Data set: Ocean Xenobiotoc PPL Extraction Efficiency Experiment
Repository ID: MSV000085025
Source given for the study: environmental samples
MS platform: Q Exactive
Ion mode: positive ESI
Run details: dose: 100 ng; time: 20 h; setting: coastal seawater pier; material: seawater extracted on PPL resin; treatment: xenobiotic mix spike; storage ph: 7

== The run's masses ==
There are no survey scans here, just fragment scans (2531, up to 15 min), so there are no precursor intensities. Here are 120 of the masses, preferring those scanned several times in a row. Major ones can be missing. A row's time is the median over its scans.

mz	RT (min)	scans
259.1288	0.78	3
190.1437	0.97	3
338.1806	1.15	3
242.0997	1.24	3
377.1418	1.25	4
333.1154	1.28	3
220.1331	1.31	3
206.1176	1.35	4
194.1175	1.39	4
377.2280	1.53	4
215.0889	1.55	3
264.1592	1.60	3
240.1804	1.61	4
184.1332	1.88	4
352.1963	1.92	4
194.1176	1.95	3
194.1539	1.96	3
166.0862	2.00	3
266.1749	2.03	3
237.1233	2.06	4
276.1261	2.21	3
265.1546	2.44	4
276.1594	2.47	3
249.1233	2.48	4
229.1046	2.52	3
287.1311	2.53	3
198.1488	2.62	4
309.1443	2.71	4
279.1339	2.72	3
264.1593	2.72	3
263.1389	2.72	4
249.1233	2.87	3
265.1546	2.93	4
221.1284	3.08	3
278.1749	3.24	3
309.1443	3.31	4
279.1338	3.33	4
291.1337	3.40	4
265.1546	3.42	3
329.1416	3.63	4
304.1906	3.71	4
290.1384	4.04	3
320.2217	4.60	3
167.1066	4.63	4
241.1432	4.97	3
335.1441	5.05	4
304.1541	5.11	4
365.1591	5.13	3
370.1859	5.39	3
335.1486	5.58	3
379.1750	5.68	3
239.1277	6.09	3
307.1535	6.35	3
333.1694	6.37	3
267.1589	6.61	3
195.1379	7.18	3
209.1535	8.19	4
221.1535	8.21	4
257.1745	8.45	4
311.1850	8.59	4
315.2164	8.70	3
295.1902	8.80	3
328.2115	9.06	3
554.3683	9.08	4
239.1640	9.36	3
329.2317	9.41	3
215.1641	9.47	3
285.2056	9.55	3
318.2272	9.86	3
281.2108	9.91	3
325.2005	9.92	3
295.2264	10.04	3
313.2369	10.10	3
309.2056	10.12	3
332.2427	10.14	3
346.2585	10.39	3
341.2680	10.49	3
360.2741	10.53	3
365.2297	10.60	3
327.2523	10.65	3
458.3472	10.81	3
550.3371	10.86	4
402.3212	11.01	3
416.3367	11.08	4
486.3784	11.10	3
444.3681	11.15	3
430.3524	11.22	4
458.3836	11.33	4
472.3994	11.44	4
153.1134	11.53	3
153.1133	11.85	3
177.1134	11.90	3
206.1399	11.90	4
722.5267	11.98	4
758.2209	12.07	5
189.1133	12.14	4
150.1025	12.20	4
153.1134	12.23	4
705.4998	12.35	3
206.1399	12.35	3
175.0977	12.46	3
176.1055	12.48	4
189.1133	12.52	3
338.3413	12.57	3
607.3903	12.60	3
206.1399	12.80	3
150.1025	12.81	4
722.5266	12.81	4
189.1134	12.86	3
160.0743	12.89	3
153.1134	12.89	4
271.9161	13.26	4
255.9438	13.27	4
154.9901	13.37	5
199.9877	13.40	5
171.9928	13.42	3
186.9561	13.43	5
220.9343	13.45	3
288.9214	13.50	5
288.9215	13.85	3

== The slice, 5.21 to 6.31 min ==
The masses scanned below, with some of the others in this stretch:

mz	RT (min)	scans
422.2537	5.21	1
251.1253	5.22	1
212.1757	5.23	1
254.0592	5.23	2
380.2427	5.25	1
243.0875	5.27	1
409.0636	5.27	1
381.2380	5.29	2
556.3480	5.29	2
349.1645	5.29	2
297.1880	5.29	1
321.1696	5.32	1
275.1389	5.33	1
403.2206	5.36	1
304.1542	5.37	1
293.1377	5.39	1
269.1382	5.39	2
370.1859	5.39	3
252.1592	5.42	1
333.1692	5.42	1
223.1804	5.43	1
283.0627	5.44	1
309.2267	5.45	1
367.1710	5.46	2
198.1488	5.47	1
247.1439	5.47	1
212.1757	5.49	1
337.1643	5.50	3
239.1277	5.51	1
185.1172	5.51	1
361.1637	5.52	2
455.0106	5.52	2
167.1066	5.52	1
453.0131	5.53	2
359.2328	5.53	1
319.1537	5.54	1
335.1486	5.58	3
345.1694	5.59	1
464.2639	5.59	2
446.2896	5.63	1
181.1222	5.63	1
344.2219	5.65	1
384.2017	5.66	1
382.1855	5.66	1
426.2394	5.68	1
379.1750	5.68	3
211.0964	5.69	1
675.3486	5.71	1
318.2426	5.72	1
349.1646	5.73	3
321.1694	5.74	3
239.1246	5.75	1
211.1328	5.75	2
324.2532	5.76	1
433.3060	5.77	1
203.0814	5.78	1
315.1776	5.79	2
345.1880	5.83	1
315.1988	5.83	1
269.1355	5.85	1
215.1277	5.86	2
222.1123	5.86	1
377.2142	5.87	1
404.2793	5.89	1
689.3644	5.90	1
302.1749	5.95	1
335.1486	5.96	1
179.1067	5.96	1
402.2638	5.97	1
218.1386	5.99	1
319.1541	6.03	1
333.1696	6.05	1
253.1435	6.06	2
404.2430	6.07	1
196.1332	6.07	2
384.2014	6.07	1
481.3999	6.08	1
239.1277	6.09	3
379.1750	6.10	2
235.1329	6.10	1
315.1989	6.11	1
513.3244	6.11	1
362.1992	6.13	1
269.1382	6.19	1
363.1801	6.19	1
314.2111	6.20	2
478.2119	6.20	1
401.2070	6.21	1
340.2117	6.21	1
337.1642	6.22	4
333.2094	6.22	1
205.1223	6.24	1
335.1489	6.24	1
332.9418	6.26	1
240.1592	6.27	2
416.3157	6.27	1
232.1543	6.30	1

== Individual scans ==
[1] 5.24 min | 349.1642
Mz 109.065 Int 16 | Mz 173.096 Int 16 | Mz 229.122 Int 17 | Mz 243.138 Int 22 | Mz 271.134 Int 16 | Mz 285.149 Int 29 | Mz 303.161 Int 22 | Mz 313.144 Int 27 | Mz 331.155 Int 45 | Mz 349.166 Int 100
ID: Peaks explained: 331.155 C19H23O5+, 313.144 C19H21O4+, 303.161 C18H23O4+, 285.149 C18H21O3+. Ion C19H25O6+, likely [M+H]+ of C19H24O6; structure open. Confidence 0.86.

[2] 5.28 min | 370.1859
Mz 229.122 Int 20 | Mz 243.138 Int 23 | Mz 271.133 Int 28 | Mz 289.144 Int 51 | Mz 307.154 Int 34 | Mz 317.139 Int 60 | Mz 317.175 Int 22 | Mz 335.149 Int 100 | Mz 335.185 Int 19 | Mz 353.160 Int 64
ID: Assigned product ions: 353.160 C18H25O7+, 335.149 C18H23O6+, 317.139 C18H21O5+. Ion C18H28NO7+, likely [M+NH4]+ of C18H24O7; structure open. Confidence 0.98.

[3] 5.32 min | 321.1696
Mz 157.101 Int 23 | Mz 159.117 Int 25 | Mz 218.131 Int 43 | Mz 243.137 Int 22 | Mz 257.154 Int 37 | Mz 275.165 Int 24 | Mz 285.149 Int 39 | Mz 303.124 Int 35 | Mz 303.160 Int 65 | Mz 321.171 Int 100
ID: Assigned ions: 303.160 C18H23O4+, 285.149 C18H21O3+, 275.165 C17H23O3+, 257.154 C17H21O2+, 159.117 C12H15+, 157.101 C12H13+. The ion is C18H25O5+. Confidence 0.99.

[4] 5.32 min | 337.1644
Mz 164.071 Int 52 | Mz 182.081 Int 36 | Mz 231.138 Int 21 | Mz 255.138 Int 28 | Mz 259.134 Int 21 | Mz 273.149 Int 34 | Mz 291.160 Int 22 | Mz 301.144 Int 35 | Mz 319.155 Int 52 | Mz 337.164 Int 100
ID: Assigned ions: 319.155 C18H23O5+, 301.144 C18H21O4+, 273.149 C17H21O3+. Ion C18H25O6+, likely [M+H]+ of C18H24O6; structure open. Confidence 0.91.

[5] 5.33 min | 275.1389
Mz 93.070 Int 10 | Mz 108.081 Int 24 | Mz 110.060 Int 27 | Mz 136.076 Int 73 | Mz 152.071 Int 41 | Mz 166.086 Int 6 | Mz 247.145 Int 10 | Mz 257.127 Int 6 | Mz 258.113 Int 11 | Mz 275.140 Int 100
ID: Peaks explained: 152.071 C8H10NO2+, 136.076 C8H10NO+, 110.060 C6H8NO+. Ion C15H19N2O3+, likely [M+H]+ of C15H18N2O3; structure open. Confidence 0.96.

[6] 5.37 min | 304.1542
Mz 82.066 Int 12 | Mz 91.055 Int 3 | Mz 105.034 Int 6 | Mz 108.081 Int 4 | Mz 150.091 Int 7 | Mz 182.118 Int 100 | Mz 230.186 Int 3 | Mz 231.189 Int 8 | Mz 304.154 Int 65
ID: Formula C17H21NO4, ion [M+H]+. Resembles Cocaine (O(C(=O)c1ccccc1)C1CC2CCC(C1C(=O)OC)N2C) but not peak for peak; possibly an isomer. Compound class: Benzene and substituted derivatives.

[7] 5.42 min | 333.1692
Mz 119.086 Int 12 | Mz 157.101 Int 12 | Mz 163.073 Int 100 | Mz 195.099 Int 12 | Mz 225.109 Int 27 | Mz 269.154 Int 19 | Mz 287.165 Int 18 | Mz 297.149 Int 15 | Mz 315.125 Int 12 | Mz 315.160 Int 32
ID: Losses from the precursor: H2O to 315.160, 2 H2O to 297.149, CH2O2 to 287.165, CH2O2 + H2O to 269.154. Fragments with one fitting formula: 157.101 C12H13+, 119.086 C9H11+.

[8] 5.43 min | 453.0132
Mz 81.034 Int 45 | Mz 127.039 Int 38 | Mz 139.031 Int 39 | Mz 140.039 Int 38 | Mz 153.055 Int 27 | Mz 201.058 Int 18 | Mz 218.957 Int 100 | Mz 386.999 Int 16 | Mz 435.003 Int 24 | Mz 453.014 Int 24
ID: Fragments with one fitting formula: 153.055 C8H9O3+, 127.039 C6H7O3+, 81.034 C5H5O+.

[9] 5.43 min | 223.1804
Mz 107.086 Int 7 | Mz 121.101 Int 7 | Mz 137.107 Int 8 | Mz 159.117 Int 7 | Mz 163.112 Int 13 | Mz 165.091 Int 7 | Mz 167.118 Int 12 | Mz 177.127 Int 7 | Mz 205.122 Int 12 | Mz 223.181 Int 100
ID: Losses from the precursor: C4H8 to 167.118. Ion formula probably C13H23N2O+. The call may need more than this one scan. Confidence 0.70.

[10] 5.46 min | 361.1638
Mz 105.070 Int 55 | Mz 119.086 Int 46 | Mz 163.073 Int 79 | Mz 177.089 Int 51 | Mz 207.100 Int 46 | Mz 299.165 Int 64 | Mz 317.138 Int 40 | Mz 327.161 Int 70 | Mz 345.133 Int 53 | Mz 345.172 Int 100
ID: Ion formula probably C20H25O6+. A better scan would help confirm this. Confidence 0.54.

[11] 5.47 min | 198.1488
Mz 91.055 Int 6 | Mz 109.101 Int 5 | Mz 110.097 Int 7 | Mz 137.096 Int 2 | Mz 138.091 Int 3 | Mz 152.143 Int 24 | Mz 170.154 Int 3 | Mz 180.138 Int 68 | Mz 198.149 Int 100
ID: Fragment formulas: 180.138 C11H18NO+, 170.154 C10H20NO+, 152.143 C10H18N+, 110.097 C7H12N+, 109.101 C8H13+, 91.055 C7H7+. The ion is C11H20NO2+. Confidence 1.00.

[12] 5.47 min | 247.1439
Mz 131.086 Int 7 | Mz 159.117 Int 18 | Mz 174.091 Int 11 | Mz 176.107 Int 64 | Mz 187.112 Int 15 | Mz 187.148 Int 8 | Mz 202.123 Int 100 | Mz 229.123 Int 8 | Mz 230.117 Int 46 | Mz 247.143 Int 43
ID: Peaks explained: 230.117 C14H16NO2+, 202.123 C13H16NO+, 176.107 C11H14NO+, 159.117 C12H15+. The ion is C14H19N2O2+. Confidence 0.99.

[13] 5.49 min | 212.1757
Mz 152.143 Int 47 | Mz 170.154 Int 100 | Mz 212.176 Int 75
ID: Assigned product ions: 170.154 C10H20NO+, 152.143 C10H18N+. Ion C11H22N3O+, likely [M+H]+ of C11H21N3O; structure open. Confidence 0.82.

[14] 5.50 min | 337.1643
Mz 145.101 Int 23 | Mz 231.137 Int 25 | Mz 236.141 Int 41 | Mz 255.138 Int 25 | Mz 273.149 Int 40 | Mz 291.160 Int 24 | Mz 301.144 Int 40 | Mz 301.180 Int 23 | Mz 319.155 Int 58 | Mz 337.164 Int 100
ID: Peaks explained: 319.155 C18H23O5+, 273.149 C17H21O3+. Ion C18H25O6+, likely [M+H]+ of C18H24O6; structure open. Confidence 0.95.

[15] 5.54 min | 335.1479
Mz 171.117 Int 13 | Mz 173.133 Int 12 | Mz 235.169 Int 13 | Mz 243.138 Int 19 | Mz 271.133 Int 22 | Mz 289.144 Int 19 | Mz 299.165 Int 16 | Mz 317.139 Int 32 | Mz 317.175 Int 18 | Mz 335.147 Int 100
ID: Losses from the precursor: H2O to 317.139, CH2O2 to 289.144, CH2O2 + H2O to 271.133. Formula candidates: C18H23O6+ 0.87. The first would be C18H22O6 as [M+H]+. If C18H23O6+: fragment formulas: 317.139 C18H21O5+, 289.144 C17H21O4+, 271.133 C17H19O3+. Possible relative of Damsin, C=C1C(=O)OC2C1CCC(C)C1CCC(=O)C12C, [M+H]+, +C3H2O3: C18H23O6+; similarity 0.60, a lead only.

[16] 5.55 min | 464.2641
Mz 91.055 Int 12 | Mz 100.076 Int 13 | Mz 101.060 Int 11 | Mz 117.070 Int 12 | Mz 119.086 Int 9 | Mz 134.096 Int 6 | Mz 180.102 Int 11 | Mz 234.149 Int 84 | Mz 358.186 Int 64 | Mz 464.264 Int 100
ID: Fragment formulas: 234.149 C14H20NO2+, 100.076 C5H10NO+, 91.055 C7H7+. The ion is C25H38NO7+. Confidence 0.93.

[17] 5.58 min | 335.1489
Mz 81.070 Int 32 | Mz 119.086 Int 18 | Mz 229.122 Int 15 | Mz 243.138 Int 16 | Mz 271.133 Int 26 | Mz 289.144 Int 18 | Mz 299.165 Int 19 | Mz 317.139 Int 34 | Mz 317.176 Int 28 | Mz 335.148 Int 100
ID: Losses from the precursor: H2O to 317.139, CH2O2 to 289.144, CH2O2 + H2O to 271.133. Peaks explained: 317.139 C18H21O5+, 81.070 C6H9+. Ion C18H23O6+, likely [M+H]+ of C18H22O6; structure open. Confidence 0.73.

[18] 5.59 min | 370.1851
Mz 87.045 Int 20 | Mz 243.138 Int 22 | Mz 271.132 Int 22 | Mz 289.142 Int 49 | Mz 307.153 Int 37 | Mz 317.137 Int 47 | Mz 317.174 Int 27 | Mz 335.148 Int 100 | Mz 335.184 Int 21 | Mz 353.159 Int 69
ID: Losses from the precursor: NH3 to 353.159. Fragment formulas: 243.138 C16H19O2+, 87.045 C4H7O2+. Ion C18H28NO7+, likely [M+NH4]+ of C18H24O7; structure open.

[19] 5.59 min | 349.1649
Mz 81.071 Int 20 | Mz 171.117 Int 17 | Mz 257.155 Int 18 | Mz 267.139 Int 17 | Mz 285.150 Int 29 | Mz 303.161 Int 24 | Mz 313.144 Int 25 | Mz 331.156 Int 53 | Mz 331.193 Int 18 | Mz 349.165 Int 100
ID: Losses from the precursor: H2O to 331.156, 2 H2O to 313.144, CH2O2 to 303.161, CH2O2 + H2O to 285.150. Fragment formulas: 331.156 C19H23O5+, 313.144 C19H21O4+, 285.150 C18H21O3+, 81.071 C6H9+. Ion C19H25O6+, likely [M+H]+ of C19H24O6; structure open. Confidence 0.87.

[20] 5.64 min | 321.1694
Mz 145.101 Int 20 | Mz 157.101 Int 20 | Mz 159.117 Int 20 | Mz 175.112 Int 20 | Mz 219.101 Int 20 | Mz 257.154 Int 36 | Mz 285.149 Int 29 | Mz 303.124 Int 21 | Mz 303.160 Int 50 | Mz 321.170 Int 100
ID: Assigned product ions: 303.160 C18H23O4+, 285.149 C18H21O3+, 257.154 C17H21O2+, 145.101 C11H13+. The ion is C18H25O5+. Confidence 1.00.

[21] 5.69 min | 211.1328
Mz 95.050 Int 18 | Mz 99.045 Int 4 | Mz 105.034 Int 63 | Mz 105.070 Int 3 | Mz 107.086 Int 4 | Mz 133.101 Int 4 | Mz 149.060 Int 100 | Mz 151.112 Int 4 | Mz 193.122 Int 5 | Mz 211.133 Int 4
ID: The ion is C12H19O3+. Confidence 1.00.

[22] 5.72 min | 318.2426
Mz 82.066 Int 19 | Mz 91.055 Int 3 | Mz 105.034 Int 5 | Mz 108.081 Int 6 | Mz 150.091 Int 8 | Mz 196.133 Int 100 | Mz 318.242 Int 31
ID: Assigned ions: 196.133 C11H18NO2+, 150.091 C9H12NO+, 108.081 C7H10N+, 82.066 C5H8N+. The ion is C20H32NO2+. Confidence 0.99.

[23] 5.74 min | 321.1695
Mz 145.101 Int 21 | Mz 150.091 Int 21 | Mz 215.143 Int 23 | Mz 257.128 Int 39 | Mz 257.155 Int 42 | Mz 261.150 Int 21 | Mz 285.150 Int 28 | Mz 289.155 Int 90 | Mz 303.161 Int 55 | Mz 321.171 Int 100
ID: Losses from the precursor: H2O to 303.161, 2 H2O to 285.150, C2H4O2 to 261.150, CH2O2 + H2O to 257.155. Assigned product ions: 285.150 C18H21O3+, 257.155 C17H21O2+, 215.143 C15H19O+, 145.101 C11H13+. Ion C18H25O5+, likely [M+H]+ of C18H24O5; structure open. Confidence 0.86.

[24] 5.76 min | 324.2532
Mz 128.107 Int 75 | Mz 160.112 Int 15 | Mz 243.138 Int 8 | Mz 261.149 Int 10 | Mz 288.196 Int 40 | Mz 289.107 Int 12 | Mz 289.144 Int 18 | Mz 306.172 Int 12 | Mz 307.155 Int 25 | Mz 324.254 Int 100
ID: The ion is C19H34NO3+.

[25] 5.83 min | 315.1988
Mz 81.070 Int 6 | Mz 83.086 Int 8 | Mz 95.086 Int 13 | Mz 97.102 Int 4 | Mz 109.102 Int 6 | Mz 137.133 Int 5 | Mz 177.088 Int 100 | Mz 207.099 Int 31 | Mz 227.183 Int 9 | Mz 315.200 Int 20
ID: Fragments with one fitting formula: 109.102 C8H13+, 95.086 C7H11+, 83.086 C6H11+, 81.070 C6H9+.

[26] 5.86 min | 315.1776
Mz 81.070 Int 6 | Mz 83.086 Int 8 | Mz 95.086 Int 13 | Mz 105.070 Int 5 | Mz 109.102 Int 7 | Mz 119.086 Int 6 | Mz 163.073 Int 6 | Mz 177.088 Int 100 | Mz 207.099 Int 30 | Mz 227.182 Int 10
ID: Fragments with one fitting formula: 119.086 C9H11+, 109.102 C8H13+, 95.086 C7H11+, 83.086 C6H11+, 81.070 C6H9+.

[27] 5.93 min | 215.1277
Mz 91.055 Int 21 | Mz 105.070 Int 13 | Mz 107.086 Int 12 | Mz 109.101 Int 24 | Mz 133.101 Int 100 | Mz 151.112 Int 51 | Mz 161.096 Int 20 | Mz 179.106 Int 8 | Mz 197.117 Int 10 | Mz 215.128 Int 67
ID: Losses from the precursor: H2O to 197.117, 3 H2O to 161.096, CH2O2 + H2O to 151.112. Fragment formulas: 161.096 C11H13O+, 151.112 C10H15O+, 109.101 C8H13+, 91.055 C7H7+. Tentatively the lipid FA 11:2;O2 (C11H18O4, [M+H]+). Confidence 0.61.

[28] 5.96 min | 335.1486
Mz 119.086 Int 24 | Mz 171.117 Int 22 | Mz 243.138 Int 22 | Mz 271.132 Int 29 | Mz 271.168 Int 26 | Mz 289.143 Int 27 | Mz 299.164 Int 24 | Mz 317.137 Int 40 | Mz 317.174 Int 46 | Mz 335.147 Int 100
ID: Fragments with one fitting formula: 171.117 C13H15+, 119.086 C9H11+.

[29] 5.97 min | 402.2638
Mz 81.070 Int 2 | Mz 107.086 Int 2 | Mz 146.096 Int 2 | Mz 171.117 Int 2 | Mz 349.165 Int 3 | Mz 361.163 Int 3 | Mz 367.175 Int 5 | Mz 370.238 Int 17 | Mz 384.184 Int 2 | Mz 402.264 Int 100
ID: Losses from the precursor: CH4O to 370.238. Assigned product ions: 370.238 C23H32NO3+, 171.117 C13H15+, 146.096 C10H12N+, 107.086 C8H11+, 81.070 C6H9+. Ion C24H36NO4+, likely [M+H]+ of C24H35NO4; structure open. Confidence 0.80.

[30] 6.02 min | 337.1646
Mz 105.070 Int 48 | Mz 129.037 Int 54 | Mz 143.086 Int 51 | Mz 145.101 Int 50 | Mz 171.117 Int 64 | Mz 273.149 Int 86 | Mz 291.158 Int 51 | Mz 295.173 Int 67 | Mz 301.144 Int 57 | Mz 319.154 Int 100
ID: Losses from the precursor: H2O to 319.154, 2 H2O to 301.144, CH2O2 + H2O to 273.149. Peaks explained: 319.154 C18H23O5+, 273.149 C17H21O3+. Ion C18H25O6+, likely [M+H]+ of C18H24O6; structure open. Confidence 0.88.

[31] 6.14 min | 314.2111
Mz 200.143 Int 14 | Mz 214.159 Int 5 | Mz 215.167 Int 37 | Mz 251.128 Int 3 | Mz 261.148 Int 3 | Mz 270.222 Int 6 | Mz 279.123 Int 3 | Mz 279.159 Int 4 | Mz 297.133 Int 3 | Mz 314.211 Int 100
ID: Losses from the precursor: CO2 to 270.222. Fragments: 270.222 C19H28N+, 214.159 C15H20N+, 200.143 C14H18N+. Ion C20H28NO2+, likely [M+H]+ of C20H27NO2; structure open. Confidence 0.71.

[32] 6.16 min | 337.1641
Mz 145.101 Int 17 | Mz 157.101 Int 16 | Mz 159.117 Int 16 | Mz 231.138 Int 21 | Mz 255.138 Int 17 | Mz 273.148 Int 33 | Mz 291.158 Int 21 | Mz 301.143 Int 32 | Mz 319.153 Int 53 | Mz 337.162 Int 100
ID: Losses from the precursor: CH2O2 to 291.158, CH2O2 + H2O to 273.148, C6H12O6 to 157.101. Fragments with one fitting formula: 159.117 C12H15+, 157.101 C12H13+, 145.101 C11H13+.

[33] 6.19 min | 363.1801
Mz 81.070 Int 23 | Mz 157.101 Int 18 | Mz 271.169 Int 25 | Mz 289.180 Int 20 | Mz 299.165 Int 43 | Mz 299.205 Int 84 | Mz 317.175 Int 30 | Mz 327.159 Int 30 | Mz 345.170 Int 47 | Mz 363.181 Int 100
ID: Losses from the precursor: H2O to 345.170, 2 H2O to 327.159, CH2O2 to 317.175, CH2O2 + H2O to 299.165. Peaks explained: 345.170 C20H25O5+, 299.165 C19H23O3+. Ion C20H27O6+, likely [M+H]+ of C20H26O6; structure open. Confidence 0.85.

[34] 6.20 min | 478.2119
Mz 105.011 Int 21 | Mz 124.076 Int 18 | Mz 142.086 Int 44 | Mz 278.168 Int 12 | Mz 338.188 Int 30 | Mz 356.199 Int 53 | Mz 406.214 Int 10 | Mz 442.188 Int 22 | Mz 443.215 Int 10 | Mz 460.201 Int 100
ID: Fragments with one fitting formula: 142.086 C7H12NO2+, 124.076 C7H10NO+.

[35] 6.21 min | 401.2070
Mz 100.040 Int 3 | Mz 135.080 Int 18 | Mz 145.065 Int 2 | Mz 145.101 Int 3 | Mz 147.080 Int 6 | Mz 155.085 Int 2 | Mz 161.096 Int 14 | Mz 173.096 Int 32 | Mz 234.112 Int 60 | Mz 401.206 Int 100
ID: Assigned ions: 234.112 C13H16NO3+, 173.096 C12H13O+, 161.096 C11H13O+, 135.080 C9H11O+. Ion C22H29N2O5+, likely [M+H]+ of C22H28N2O5; structure open. Confidence 0.87.
Candidates for C22H28N2O5 [M+H]+, with the chance of each: CC(Cc1ccc(OCC2CNC(=O)O2)cc1)NCC(O)COc1ccccc1 (in silico), p=0.20 | other, p=0.80

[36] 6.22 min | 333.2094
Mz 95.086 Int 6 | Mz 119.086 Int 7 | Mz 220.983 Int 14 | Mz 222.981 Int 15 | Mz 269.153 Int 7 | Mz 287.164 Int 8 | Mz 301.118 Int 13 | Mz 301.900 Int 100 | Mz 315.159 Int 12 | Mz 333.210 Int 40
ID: Fragments with one fitting formula: 119.086 C9H11+, 95.086 C7H11+.

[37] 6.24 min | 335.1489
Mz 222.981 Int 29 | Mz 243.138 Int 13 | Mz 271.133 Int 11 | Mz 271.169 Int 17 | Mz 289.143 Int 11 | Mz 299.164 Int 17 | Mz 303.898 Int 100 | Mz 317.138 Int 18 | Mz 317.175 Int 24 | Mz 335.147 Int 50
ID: Losses from the precursor: CH2O2 to 289.143, CH2O2 + H2O to 271.133. The ion is C18H23O6+.

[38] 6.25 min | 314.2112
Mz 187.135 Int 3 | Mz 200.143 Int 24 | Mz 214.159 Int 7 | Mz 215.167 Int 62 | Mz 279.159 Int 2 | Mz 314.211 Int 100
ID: Peaks explained: 214.159 C15H20N+, 200.143 C14H18N+. Ion C20H28NO2+, likely [M+H]+ of C20H27NO2; structure open. Confidence 0.73.

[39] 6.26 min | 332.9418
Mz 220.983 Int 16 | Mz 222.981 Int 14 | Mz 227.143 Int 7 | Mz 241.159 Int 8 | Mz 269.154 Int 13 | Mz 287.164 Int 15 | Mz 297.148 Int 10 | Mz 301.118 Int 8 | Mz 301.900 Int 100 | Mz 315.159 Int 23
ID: Losses from the precursor: CH5N to 301.900.

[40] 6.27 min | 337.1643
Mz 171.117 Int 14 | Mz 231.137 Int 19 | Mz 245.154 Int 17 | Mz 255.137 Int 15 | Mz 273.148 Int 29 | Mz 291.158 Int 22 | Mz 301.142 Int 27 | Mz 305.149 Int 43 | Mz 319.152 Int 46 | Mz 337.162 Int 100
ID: Unassigned.

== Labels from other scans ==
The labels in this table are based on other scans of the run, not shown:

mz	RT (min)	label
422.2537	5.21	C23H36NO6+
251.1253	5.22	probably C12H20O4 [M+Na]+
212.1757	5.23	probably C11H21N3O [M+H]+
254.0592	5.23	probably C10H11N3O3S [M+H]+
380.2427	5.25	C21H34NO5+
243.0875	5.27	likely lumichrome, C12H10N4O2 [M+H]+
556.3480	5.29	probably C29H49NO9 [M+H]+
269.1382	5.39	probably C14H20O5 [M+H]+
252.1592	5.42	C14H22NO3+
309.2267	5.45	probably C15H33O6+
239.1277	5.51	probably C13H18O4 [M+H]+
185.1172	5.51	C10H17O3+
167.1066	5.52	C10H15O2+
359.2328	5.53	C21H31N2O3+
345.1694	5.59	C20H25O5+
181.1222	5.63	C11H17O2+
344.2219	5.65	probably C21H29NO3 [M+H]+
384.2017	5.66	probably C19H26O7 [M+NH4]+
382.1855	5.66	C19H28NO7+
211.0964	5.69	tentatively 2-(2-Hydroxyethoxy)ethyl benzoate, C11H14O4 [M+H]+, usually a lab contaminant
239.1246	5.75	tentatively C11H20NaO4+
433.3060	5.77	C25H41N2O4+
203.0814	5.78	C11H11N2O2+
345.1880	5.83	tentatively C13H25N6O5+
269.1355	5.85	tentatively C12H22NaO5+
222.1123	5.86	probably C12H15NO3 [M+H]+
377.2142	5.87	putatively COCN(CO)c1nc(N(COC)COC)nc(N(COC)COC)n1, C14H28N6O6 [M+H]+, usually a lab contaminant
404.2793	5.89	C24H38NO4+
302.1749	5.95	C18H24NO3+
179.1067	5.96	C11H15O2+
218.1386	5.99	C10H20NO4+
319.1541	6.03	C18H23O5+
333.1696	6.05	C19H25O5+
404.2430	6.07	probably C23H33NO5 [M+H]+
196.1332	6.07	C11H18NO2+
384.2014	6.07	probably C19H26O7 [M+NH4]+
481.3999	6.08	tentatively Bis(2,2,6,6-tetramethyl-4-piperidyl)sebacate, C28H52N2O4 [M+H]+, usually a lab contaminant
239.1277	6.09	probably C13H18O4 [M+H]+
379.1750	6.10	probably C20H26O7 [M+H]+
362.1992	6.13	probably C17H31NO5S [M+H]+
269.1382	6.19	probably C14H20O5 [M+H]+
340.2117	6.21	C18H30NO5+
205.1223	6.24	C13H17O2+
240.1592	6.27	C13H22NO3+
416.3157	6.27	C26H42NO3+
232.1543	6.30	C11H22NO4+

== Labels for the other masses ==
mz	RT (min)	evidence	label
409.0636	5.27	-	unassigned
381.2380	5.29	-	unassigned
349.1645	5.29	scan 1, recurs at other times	probably C19H24O6 [M+H]+ (perhaps background, or a peak's tail)
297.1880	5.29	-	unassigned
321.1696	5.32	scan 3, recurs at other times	C18H25O5+ (perhaps background, or a peak's tail)
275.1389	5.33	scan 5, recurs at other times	probably C15H18N2O3 [M+H]+ (perhaps background, or a peak's tail)
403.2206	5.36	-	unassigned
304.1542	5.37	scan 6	tentatively Cocaine or an isomer, C17H21NO4 [M+H]+
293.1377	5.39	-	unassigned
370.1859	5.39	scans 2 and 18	probably C18H24O7 [M+NH4]+
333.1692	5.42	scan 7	unassigned
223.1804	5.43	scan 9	tentatively C13H23N2O+
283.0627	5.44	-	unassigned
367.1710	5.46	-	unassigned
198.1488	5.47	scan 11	C11H20NO2+
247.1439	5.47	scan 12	C14H19N2O2+
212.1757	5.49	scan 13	probably C11H21N3O [M+H]+
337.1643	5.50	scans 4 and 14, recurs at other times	probably C18H24O6 [M+H]+ (perhaps background, or a peak's tail)
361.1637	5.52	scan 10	tentatively C20H25O6+
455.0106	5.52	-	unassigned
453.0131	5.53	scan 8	unassigned
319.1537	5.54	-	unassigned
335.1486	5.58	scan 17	probably C18H22O6 [M+H]+
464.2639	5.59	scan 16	C25H38NO7+
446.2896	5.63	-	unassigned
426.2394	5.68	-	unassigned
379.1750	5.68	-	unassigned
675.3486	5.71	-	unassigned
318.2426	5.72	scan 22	C20H32NO2+
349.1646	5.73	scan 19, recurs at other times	probably C19H24O6 [M+H]+ (perhaps background, or a peak's tail)
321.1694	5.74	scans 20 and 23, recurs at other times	probably C18H24O5 [M+H]+ (perhaps background, or a peak's tail)
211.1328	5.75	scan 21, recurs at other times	C12H19O3+ (perhaps background, or a peak's tail)
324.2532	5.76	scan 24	probably C19H34NO3+
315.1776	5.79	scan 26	unassigned
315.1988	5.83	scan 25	unassigned
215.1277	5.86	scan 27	tentatively FA 11:2;O2, C11H18O4 [M+H]+
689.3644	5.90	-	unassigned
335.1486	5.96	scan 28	unassigned
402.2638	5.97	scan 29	probably C24H35NO4 [M+H]+
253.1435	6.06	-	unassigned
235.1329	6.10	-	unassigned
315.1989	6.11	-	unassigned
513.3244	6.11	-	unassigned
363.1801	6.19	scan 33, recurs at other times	probably C20H26O6 [M+H]+ (perhaps background, or a peak's tail)
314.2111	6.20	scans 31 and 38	probably C20H27NO2 [M+H]+
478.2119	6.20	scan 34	unassigned
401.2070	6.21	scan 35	probably C22H28N2O5 [M+H]+
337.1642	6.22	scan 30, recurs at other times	probably C18H24O6 [M+H]+ (perhaps background, or a peak's tail)
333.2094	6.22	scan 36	unassigned
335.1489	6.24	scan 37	probably C18H23O6+
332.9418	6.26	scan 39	unassigned